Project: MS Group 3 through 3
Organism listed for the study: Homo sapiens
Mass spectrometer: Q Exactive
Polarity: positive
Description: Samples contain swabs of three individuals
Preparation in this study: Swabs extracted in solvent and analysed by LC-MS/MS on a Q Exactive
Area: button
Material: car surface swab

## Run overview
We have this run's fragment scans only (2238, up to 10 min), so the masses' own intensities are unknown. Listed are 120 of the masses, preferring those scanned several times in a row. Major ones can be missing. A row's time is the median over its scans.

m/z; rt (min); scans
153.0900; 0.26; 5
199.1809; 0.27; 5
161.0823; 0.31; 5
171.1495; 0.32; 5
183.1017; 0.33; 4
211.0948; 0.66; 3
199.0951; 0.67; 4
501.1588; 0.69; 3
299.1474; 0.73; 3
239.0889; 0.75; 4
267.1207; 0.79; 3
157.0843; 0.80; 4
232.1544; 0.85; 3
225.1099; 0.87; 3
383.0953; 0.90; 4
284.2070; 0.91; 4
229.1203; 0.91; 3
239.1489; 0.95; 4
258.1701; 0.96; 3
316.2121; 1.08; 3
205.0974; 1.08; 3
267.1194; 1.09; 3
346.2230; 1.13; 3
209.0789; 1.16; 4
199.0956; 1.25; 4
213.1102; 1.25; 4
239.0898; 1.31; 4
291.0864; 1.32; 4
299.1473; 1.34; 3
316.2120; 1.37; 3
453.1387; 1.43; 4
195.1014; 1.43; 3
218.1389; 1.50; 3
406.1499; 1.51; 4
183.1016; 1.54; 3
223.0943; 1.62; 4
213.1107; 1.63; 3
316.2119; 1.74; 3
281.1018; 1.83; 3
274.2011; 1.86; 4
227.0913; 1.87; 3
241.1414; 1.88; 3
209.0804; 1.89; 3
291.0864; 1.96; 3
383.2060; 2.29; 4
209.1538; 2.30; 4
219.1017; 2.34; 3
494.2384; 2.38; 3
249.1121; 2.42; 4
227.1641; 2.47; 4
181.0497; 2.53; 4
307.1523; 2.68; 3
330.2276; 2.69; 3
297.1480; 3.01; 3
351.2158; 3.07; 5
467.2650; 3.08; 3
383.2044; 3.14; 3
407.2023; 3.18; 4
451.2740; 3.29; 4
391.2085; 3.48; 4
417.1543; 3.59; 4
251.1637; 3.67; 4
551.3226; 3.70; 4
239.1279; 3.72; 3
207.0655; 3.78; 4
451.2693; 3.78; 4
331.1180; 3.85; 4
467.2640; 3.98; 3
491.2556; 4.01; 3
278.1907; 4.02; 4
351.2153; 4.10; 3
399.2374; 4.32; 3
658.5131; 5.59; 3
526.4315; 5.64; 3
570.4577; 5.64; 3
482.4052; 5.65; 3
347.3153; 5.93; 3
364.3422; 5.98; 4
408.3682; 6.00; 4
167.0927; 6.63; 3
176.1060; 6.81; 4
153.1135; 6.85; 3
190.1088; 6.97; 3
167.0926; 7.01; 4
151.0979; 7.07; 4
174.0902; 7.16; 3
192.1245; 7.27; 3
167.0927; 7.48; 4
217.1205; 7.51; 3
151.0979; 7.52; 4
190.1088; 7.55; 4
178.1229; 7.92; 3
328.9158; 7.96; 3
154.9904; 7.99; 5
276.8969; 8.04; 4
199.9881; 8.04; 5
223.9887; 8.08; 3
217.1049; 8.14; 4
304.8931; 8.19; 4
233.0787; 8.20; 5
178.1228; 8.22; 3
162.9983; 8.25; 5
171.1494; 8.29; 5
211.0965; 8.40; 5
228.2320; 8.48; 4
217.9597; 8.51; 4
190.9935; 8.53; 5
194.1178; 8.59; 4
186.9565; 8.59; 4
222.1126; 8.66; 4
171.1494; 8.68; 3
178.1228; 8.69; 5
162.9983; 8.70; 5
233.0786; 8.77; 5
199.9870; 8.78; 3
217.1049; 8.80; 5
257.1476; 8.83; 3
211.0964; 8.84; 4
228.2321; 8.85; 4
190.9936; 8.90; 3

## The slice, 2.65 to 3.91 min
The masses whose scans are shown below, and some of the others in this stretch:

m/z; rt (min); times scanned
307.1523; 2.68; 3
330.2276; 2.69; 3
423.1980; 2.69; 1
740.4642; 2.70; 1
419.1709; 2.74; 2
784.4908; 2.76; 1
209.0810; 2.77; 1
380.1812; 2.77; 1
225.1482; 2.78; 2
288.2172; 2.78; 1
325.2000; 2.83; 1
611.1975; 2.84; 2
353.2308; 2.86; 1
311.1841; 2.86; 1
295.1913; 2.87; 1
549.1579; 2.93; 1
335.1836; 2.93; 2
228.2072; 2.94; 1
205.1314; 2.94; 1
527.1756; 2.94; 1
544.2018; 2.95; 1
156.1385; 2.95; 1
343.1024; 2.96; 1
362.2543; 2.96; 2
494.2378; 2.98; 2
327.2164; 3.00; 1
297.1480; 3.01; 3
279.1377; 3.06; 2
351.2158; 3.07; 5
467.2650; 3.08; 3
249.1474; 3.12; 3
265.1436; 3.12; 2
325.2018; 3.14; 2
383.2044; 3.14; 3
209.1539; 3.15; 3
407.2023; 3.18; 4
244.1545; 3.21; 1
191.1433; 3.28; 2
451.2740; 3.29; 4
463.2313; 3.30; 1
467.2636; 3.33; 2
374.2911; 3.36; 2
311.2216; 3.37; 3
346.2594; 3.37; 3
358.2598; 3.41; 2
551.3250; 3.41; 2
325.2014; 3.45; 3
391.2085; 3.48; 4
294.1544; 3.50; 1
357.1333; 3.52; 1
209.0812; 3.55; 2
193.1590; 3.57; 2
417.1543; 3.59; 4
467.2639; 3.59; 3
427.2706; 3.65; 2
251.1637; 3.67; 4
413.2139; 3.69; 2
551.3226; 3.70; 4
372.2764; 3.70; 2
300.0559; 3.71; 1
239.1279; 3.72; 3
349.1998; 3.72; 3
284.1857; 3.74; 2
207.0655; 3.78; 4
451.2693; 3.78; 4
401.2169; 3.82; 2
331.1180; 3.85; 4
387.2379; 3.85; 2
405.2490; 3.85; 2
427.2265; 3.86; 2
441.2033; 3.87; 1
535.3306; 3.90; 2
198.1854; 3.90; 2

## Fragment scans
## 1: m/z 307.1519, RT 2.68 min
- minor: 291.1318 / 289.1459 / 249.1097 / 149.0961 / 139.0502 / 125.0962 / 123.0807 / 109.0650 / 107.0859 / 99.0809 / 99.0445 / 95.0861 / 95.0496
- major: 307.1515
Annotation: Ion C15H24NaO5+, likely [M+Na]+ of C15H24O5; structure open.
Peak assignments:
307.1515: precursor
249.1097: C12H18NaO4+ (C3H6O lost)
149.0961: C10H13O+ (C5H11NaO4 lost)
109.0650: C7H9O+ (C8H15NaO4 lost)
107.0859: C8H11+
99.0809: C6H11O+
99.0445: C5H7O2+
95.0861: C7H11+
95.0496: C6H7O+

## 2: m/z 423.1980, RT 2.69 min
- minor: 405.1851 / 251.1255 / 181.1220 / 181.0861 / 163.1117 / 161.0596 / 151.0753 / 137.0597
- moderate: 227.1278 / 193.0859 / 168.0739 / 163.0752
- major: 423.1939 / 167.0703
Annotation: Ranked ion formulas (unconfirmed): C17H31N2O10+, score 0.69. Top candidate: [M+H]+ of C17H30N2O10. Under C17H31N2O10+: peaks explained: 227.1278 C12H19O4+, 193.0859 C11H13O3+, 181.1220 C11H17O2+, 181.0861 C10H13O3+, 167.0703 C9H11O3+, 163.1117 C11H15O+, 163.0752 C10H11O2+, 161.0596 C10H9O2+, 151.0753 C9H11O2+, 137.0597 C8H9O2+.

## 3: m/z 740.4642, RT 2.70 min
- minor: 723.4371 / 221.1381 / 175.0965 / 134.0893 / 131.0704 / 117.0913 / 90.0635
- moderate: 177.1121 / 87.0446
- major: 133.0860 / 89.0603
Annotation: [M+NH4]+ of C32H66O17, probably HO-PEG16-OH, OCCOCCOCCOCCOCCOCCOCCOCCOCCOCCOCCOCCOCCOCCOCCOCCO. Likely class: Organooxygen compounds.
Candidates for C32H66O17 [M+NH4]+, with the chance of each:
0.84 HO-PEG16-OH, OCCOCCOCCOCCOCCOCCOCCOCCOCCOCCOCCOCCOCCOCCOCCOCCO
0.16 something else
Peak assignments:
177.1121: C8H17O4+ from *CCOCCOCCOCCO
133.0860: C6H13O3+ from *CCOCCOCCO
131.0704: C6H11O3+
89.0603: C4H9O2+ from *CCOCCO
87.0446: C4H7O2+

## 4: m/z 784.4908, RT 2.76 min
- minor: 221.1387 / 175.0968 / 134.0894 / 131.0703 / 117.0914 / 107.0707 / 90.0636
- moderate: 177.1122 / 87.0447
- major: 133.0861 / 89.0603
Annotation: [M+NH4]+ of C34H70O18, probably HO-PEG17-OH, OCCOCCOCCOCCOCCOCCOCCOCCOCCOCCOCCOCCOCCOCCOCCOCCOCCO. Likely class: Organooxygen compounds.
Candidates for C34H70O18 [M+NH4]+, with the chance of each:
0.87 HO-PEG17-OH, OCCOCCOCCOCCOCCOCCOCCOCCOCCOCCOCCOCCOCCOCCOCCOCCOCCO
0.13 something else
Peak assignments:
177.1122: C8H17O4+ from *CCOCCOCCOCCO
175.0968: C8H15O4+
133.0861: C6H13O3+ from *CCOCCOCCO
131.0703: C6H11O3+
89.0603: C4H9O2+ from *CCOCCO
87.0447: C4H7O2+

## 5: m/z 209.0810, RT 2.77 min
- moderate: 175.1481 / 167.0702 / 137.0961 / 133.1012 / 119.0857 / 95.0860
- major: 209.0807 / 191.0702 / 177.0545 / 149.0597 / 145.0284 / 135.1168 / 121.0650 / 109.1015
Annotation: [M+H]+ of C11H12O4; best candidate, uncertain: Sinapaldehyde, COc1cc(C=CC=O)cc(OC)c1O.
Candidates for C11H12O4 [M+H]+, with the chance of each:
0.53 Sinapaldehyde, COc1cc(C=CC=O)cc(OC)c1O
0.47 something else
Peak assignments:
209.0807: precursor
191.0702: C11H11O3+ (H2O lost)
177.0545: C10H9O3+ (CH4O lost)
167.0702: C9H11O3+ (C2H2O lost)
149.0597: C9H9O2+ (C2H4O2 lost)
145.0284: C9H5O2+
137.0961: C9H13O+ (C2O3 lost)
121.0650: C8H9O+ (C3H4O3 lost)
119.0857: C9H11+ (C2H2O4 lost)
109.1015: C8H13+ (C3O4 lost)
95.0860: C7H11+ (C4H2O4 lost)

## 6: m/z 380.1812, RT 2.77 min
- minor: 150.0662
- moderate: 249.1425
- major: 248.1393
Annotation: [M+H]+ of C18H25N3O6, probably CCCCCC(=O)Cc1cnc2ccn(C3OC(CO)C(O)C3O)c(=O)n12. Likely class: Pyrimidine nucleosides.
Candidates for C18H25N3O6 [M+H]+, with the chance of each:
0.76 CCCCCC(=O)Cc1cnc2ccn(C3OC(CO)C(O)C3O)c(=O)n12
0.24 something else
Peak assignments:
248.1393: C13H18N3O2+ from *n1ccc2ncc(CC(=O)CCCCC)n2c1=O
150.0662: C7H8N3O+

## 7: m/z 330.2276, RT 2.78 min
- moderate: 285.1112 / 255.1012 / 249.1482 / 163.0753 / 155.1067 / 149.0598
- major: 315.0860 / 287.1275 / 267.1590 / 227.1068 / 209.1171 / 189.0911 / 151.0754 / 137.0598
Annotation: Ion C17H32NO5+, likely [M+NH4]+ of C17H28O5; structure open.

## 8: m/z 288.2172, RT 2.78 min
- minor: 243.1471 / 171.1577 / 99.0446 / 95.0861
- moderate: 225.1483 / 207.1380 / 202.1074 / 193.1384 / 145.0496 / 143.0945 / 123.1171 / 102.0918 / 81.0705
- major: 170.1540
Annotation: Tentative composition C15H30NO4+. A better scan would help confirm this.
Peak assignments:
225.1483: C13H21O3+
207.1380: C13H19O2+
202.1074: C9H16NO4+ (C6H14 lost)
170.1540: C10H20NO+ (C5H10O3 lost)
145.0496: C6H9O4+ (C9H21N lost)
123.1171: C9H15+ (C6H15NO4 lost)
99.0446: C5H7O2+ (C10H23NO2 lost)
95.0861: C7H11+ (C8H19NO4 lost)
81.0705: C6H9+

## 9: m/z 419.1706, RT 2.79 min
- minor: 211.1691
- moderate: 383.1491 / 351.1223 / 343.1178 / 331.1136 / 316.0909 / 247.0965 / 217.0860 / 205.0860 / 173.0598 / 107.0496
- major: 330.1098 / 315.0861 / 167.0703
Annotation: Likely syringaresinol, COc1cc(C2OCC3C(c4cc(OC)c(O)c(OC)c4)OCC23)cc(OC)c1O or a close isomer (C22H26O8, [M+H]+).
Candidates for C22H26O8 [M+H]+, with the chance of each:
0.44 syringaresinol, COc1cc(C2OCC3C(c4cc(OC)c(O)c(OC)c4)OCC23)cc(OC)c1O
0.56 something else
Peak assignments:
383.1491: C22H23O6+ (2 H2O lost)
351.1223: C21H19O5+
343.1178: C19H19O6+ (C3H8O2 lost)
330.1098: C18H18O6+•
315.0861: C17H15O6+ (C5H12O2 lost)
247.0965: C14H15O4+ (C8H12O4 lost)
217.0860: C13H13O3+
205.0860: C12H13O3+
173.0598: C11H9O2+
167.0703: C9H11O3+
107.0496: C7H7O+

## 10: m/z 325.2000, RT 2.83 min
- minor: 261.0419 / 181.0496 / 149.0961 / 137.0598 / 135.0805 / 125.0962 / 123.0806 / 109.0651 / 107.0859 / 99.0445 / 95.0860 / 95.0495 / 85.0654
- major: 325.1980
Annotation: Ranked ion formulas (unconfirmed): C18H29O5+, score 0.34. Fragments with one fitting formula: 135.0805 C9H11O+, 109.0651 C7H9O+, 107.0859 C8H11+, 99.0445 C5H7O2+, 95.0860 C7H11+, 95.0495 C6H7O+, 85.0654 C5H9O+.

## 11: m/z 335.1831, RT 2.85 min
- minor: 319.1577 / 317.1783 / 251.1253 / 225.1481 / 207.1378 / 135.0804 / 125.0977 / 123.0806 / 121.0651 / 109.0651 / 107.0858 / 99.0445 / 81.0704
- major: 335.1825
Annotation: Tentative composition C17H28NaO5+. Another ion of the same compound would help confirm this.
Peak assignments:
335.1825: precursor
251.1253: C12H20NaO4+ (C5H8O lost)
225.1481: C13H21O3+ (C4H7NaO2 lost)
207.1378: C13H19O2+ (C4H9NaO3 lost)
135.0804: C9H11O+
121.0651: C8H9O+
109.0651: C7H9O+
107.0858: C8H11+
99.0445: C5H7O2+
81.0704: C6H9+

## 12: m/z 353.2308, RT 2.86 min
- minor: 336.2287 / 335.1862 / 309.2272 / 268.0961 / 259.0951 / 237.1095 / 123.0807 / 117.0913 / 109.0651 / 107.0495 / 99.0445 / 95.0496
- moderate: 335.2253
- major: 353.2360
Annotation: Fragments with one fitting formula: 117.0913 C6H13O2+, 109.0651 C7H9O+, 107.0495 C7H7O+, 99.0445 C5H7O2+, 95.0496 C6H7O+.

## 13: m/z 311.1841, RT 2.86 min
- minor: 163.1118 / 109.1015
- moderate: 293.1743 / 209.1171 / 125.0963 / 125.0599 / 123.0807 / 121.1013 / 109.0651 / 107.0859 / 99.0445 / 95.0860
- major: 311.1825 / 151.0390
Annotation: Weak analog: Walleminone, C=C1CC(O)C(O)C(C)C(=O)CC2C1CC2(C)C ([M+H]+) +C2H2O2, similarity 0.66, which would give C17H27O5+. Ranked ion formulas (unconfirmed): C17H27O5+, score 0.85. Under C17H27O5+: fragments: 293.1743 C17H25O4+, 209.1171 C12H17O3+, 163.1118 C11H15O+, 151.0390 C8H7O3+, 125.0599 C7H9O2+, 121.1013 C9H13+, 109.1015 C8H13+, 109.0651 C7H9O+, 107.0859 C8H11+, 99.0445 C5H7O2+, 95.0860 C7H11+. Losses from the precursor: H2O to 293.1743.

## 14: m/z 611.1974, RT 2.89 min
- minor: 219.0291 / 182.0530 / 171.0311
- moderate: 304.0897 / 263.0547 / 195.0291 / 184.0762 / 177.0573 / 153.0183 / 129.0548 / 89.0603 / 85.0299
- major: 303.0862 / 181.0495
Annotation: [M+H]+ of C28H34O15; a weak lead is Neohesperidin, COc1ccc(C2CC(=O)c3c(O)cc(OC4OC(CO)C(O)C(O)C4OC4OC(C)C(O)C(O)C4O)cc3O2)cc1O or something close to it.
Peak assignments:
303.0862: C16H15O6+
263.0547: C13H11O6+
219.0291: C11H7O5+
195.0291: C9H7O5+
181.0495: C9H9O4+
153.0183: C7H5O4+
129.0548: C6H9O3+
89.0603: C4H9O2+

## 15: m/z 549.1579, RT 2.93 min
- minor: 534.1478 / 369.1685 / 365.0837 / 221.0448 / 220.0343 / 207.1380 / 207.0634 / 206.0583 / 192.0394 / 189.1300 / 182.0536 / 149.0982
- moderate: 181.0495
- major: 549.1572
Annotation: [M+Na]+ of C24H30O13; a weak lead is COc1cc(C(=O)OCC2OC(Oc3cc(OC)c(OC)c(OC)c3)C(O)C(O)C2O)cc(OC)c1O or something close to it. Likely class: Tannins.
Candidates for C24H30O13 [M+Na]+, with the chance of each:
0.19 COc1cc(C(=O)OCC2OC(Oc3cc(OC)c(OC)c(OC)c3)C(O)C(O)C2O)cc(OC)c1O
0.03 COc1cc(OC)c(OC2OC(COC(=O)c3cc(OC)c(O)c(OC)c3)C(O)C(O)C2O)c(OC)c1 (in silico)
0.78 something else
Peak assignments:
549.1572: precursor
369.1685: C20H26NaO5+ (C4H4O8 lost)
365.0837: C15H18NaO9+ (C9H12O4 lost)
221.0448: C11H9O5+
220.0343: C9H9NaO5+•
207.1380: C13H19O2+
207.0634: C9H12NaO4+
192.0394: C8H9NaO4+•
181.0495: C9H9O4+

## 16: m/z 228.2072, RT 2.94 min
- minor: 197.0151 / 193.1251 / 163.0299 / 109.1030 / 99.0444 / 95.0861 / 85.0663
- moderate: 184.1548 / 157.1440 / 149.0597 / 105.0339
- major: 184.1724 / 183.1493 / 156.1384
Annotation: Tentative composition C12H26N3O+. This spectrum alone may not be enough to confirm it.
Peak assignments:
183.1493: C10H19N2O+ (C2H7N lost)
156.1384: C9H18NO+ (C3H8N2 lost)
105.0339: C7H5O+
95.0861: C7H11+ (C5H15N3O lost)

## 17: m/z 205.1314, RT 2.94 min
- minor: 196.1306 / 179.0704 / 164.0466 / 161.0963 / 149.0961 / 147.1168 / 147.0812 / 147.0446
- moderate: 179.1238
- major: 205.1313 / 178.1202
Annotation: Tentative composition C10H18N2NaO+.
Peak assignments:
205.1313: precursor
178.1202: C9H17NNaO+ (HCN lost)
149.0961: C10H13O+

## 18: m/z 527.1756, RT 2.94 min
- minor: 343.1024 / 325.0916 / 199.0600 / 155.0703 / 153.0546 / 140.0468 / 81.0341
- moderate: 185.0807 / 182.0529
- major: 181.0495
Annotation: Elutes with scan 15, and together they fit one molecule, C24H30O13, as [M+Na]+ there and [M+H]+ here. [M+H]+ of C24H30O13; a weak lead is COc1cc(C(=O)OCC2OC(Oc3cc(OC)c(OC)c(OC)c3)C(O)C(O)C2O)cc(OC)c1O or something close to it. Likely class: Tannins.
Candidates for C24H30O13 [M+H]+, with the chance of each:
0.12 COc1cc(C(=O)OCC2OC(Oc3cc(OC)c(OC)c(OC)c3)C(O)C(O)C2O)cc(OC)c1O
0.04 COc1cc(OC)c(OC2OC(COC(=O)c3cc(OC)c(O)c(OC)c3)C(O)C(O)C2O)c(OC)c1 (in silico)
0.84 something else
Peak assignments:
325.0916: C15H17O8+
199.0600: C9H11O5+
185.0807: C9H13O4+
181.0495: C9H9O4+
155.0703: C8H11O3+
153.0546: C8H9O3+

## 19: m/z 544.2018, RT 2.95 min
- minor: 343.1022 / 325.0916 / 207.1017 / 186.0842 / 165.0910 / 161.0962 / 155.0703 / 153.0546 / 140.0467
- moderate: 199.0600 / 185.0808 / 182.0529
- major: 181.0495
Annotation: Elutes with scan 15, and together they fit one molecule, C24H30O13, as [M+Na]+ there and [M+NH4]+ here. [M+NH4]+ of C24H30O13; a weak lead is COc1cc(C(=O)OCC2OC(Oc3cc(OC)c(OC)c(OC)c3)C(O)C(O)C2O)cc(OC)c1O or something close to it. Likely class: Tannins.
Candidates for C24H30O13 [M+NH4]+, with the chance of each:
0.38 COc1cc(C(=O)OCC2OC(Oc3cc(OC)c(OC)c(OC)c3)C(O)C(O)C2O)cc(OC)c1O
0.62 something else
Peak assignments:
343.1022: C15H19O9+
325.0916: C15H17O8+
199.0600: C9H11O5+
185.0808: C9H13O4+
181.0495: C9H9O4+
153.0546: C8H9O3+

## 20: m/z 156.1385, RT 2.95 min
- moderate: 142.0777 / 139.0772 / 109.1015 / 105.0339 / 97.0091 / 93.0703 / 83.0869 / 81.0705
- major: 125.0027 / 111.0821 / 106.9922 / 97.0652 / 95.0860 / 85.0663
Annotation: Ion formula C9H18NO+; adduct and structure open. Much of the strong signal is not assigned to this ion.

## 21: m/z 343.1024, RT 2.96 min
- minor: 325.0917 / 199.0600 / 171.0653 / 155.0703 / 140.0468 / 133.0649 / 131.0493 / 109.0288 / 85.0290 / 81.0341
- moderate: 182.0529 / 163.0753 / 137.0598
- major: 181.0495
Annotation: [M+H-H2O]+ of C15H20O10; a weak lead is COc1cc(C(=O)OCC2OC(O)C(O)C(O)C2O)cc(OC)c1O or something close to it.
Candidates for C15H20O10 [M+H-H2O]+, with the chance of each:
0.40 COc1cc(C(=O)OCC2OC(O)C(O)C(O)C2O)cc(OC)c1O
0.08 Benzoic acid + 1O, 2MeO, O-Hex, COc1cc(C(=O)OC2OC(CO)C(O)C(O)C2O)cc(OC)c1O
0.03 COc1cc(C(=O)OC2C(O)OC(CO)C(O)C2O)cc(OC)c1O
0.49 something else
Peak assignments:
325.0917: C15H17O8+ (H2O lost)
199.0600: C9H11O5+ (C6H8O4 lost)
181.0495: C9H9O4+ (C6H10O5 lost)
163.0753: C10H11O2+ (C5H8O7 lost)
155.0703: C8H11O3+ (C7H8O6 lost)
137.0598: C8H9O2+
133.0649: C9H9O+
81.0341: C5H5O+

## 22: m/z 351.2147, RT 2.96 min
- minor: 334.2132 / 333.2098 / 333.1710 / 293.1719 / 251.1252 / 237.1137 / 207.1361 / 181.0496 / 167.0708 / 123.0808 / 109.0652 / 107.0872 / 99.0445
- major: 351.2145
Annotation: Ion C18H32NaO5+, likely [M+Na]+ of C18H32O5; structure open. A better scan would help confirm this.
Peak assignments:
351.2145: precursor
293.1719: C15H26NaO4+ (C3H6O lost)
251.1252: C12H20NaO4+ (C6H12O lost)
207.1361: C11H20NaO2+ (C7H12O3 lost)
167.0708: C9H11O3+
109.0652: C7H9O+
99.0445: C5H7O2+

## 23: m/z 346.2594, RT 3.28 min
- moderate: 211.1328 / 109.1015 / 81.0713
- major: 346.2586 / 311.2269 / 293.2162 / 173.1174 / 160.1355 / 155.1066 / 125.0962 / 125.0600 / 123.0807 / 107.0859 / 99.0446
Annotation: Ion formula C18H36NO5+; adduct and structure open. A better scan would help confirm this.
Peak assignments:
346.2586: precursor
173.1174: C9H17O3+ (C9H19NO2 lost)
155.1066: C9H15O2+ (C9H21NO3 lost)
125.0600: C7H9O2+
109.1015: C8H13+
107.0859: C8H11+
99.0446: C5H7O2+

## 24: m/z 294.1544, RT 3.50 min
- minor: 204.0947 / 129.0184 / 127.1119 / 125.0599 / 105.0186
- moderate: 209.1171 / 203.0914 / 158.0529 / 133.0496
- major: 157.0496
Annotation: [M+NH4]+ of C12H20O7, probably Triethyl citrate, CCOC(=O)CC(O)(CC(=O)OCC)C(=O)OCC. Likely class: Carboxylic acids and derivatives.
Candidates for C12H20O7 [M+NH4]+, with the chance of each:
0.86 Triethyl citrate, CCOC(=O)CC(O)(CC(=O)OCC)C(=O)OCC
0.14 something else
Peak assignments:
203.0914: C9H15O5+ (C3H9NO2 lost)
157.0496: C7H9O4+
133.0496: C5H9O4+ (C7H15NO3 lost)
129.0184: C5H5O4+

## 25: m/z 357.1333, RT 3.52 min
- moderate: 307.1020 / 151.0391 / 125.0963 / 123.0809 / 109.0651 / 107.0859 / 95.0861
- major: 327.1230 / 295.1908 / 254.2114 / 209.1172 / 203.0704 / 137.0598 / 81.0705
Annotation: Tentative composition C20H21O6+. A better scan would help confirm this.
Peak assignments:
327.1230: C19H19O5+ (CH2O lost)
209.1172: C12H17O3+ (C8H4O3 lost)
203.0704: C12H11O3+ (C8H10O3 lost)
151.0391: C8H7O3+
137.0598: C8H9O2+
109.0651: C7H9O+
107.0859: C8H11+
95.0861: C7H11+
81.0705: C6H9+

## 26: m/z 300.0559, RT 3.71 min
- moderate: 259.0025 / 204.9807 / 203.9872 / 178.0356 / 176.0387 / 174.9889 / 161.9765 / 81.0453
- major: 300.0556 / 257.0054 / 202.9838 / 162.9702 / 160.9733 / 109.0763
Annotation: Fragments with one fitting formula: 81.0453 C4H5N2+.

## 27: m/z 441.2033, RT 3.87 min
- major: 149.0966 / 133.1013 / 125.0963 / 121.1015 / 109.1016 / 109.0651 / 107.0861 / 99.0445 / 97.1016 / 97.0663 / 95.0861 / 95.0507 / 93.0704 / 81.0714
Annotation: Fragments with one fitting formula: 149.0966 C10H13O+, 133.1013 C10H13+, 121.1015 C9H13+, 109.1016 C8H13+, 109.0651 C7H9O+, 107.0861 C8H11+, 99.0445 C5H7O2+, 97.1016 C7H13+, 95.0861 C7H11+, 93.0704 C7H9+.

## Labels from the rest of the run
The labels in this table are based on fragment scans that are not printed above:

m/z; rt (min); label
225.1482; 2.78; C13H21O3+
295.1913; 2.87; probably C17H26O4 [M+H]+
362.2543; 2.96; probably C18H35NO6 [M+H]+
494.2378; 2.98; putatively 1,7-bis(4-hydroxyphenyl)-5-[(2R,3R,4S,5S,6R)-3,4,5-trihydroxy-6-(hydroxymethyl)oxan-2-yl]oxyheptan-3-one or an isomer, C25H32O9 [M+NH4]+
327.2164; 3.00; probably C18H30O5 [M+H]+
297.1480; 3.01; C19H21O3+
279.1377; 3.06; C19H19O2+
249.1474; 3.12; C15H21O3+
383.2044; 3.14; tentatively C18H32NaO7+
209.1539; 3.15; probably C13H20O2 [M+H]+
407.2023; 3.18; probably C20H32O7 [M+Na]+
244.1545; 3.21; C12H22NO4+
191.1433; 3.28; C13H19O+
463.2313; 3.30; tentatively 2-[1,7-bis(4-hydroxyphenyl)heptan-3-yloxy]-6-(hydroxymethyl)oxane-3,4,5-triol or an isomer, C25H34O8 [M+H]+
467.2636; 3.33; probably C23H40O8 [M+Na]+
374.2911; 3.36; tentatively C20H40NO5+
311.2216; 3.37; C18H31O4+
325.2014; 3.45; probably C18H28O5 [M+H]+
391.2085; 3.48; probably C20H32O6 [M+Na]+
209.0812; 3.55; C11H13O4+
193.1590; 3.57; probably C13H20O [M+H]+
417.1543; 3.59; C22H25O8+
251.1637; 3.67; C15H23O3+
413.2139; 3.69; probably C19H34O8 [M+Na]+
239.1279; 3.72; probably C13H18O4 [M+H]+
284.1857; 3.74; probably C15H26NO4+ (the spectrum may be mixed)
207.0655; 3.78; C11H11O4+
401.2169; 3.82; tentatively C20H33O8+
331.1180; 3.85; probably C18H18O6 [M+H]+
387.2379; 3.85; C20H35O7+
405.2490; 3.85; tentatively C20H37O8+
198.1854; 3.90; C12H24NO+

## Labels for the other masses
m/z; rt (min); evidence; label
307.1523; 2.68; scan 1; probably C15H24O5 [M+Na]+
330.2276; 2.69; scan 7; probably C17H28O5 [M+NH4]+
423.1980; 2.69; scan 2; unknown
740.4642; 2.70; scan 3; likely HO-PEG16-OH, C32H66O17 [M+NH4]+, usually a lab contaminant
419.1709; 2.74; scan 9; likely syringaresinol or an isomer, C22H26O8 [M+H]+
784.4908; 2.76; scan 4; likely HO-PEG17-OH, C34H70O18 [M+NH4]+, usually a lab contaminant
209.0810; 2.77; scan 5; tentatively Sinapaldehyde, C11H12O4 [M+H]+
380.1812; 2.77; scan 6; likely CCCCCC(=O)Cc1cnc2ccn(C3OC(CO)C(O)C3O)c(=O)n12, C18H25N3O6 [M+H]+
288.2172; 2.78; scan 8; tentatively C15H30NO4+
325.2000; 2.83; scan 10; unknown
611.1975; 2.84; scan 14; tentatively Neohesperidin or an isomer, C28H34O15 [M+H]+
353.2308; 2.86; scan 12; unknown
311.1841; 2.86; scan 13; unknown
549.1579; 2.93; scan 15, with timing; probably [M+Na]+ of the molecule that gives 527.1756 (C24H30O13)
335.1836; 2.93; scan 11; tentatively C17H28NaO5+
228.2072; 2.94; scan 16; tentatively C12H26N3O+
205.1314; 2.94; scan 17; tentatively C10H18N2NaO+
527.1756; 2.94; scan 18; tentatively COc1cc(C(=O)OCC2OC(Oc3cc(OC)c(OC)c(OC)c3)C(O)C(O)C2O)cc(OC)c1O or an isomer, C24H30O13 [M+H]+
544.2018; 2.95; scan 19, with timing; probably [M+NH4]+ of the molecule that gives 527.1756 (C24H30O13)
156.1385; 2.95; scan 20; probably C9H18NO+ (the spectrum may be mixed)
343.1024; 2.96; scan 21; tentatively COc1cc(C(=O)OCC2OC(O)C(O)C(O)C2O)cc(OC)c1O or an isomer, C15H20O10 [M+H-H2O]+
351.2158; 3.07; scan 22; probably C18H32O5 [M+Na]+
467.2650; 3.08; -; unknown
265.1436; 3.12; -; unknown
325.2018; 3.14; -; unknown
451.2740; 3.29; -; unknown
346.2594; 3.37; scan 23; probably C18H36NO5+
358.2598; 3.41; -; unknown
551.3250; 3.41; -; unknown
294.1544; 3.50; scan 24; likely Triethyl citrate, C12H20O7 [M+NH4]+, usually a lab contaminant
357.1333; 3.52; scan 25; tentatively C20H21O6+
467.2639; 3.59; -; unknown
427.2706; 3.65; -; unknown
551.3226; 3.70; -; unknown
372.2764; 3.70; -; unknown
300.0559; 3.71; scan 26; unknown
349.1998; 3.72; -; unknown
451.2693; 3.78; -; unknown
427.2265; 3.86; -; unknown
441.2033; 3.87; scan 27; unknown
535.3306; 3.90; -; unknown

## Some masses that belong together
- At 2.94 min, 3 masses probably come from one molecule, tentatively COc1cc(C(=O)OCC2OC(Oc3cc(OC)c(OC)c(OC)c3)C(O)C(O)C2O)cc(OC)c1O or an isomer (C24H30O13): 527.1756 [M+H]+, 549.1579 [M+Na]+ and 544.2018 [M+NH4]+.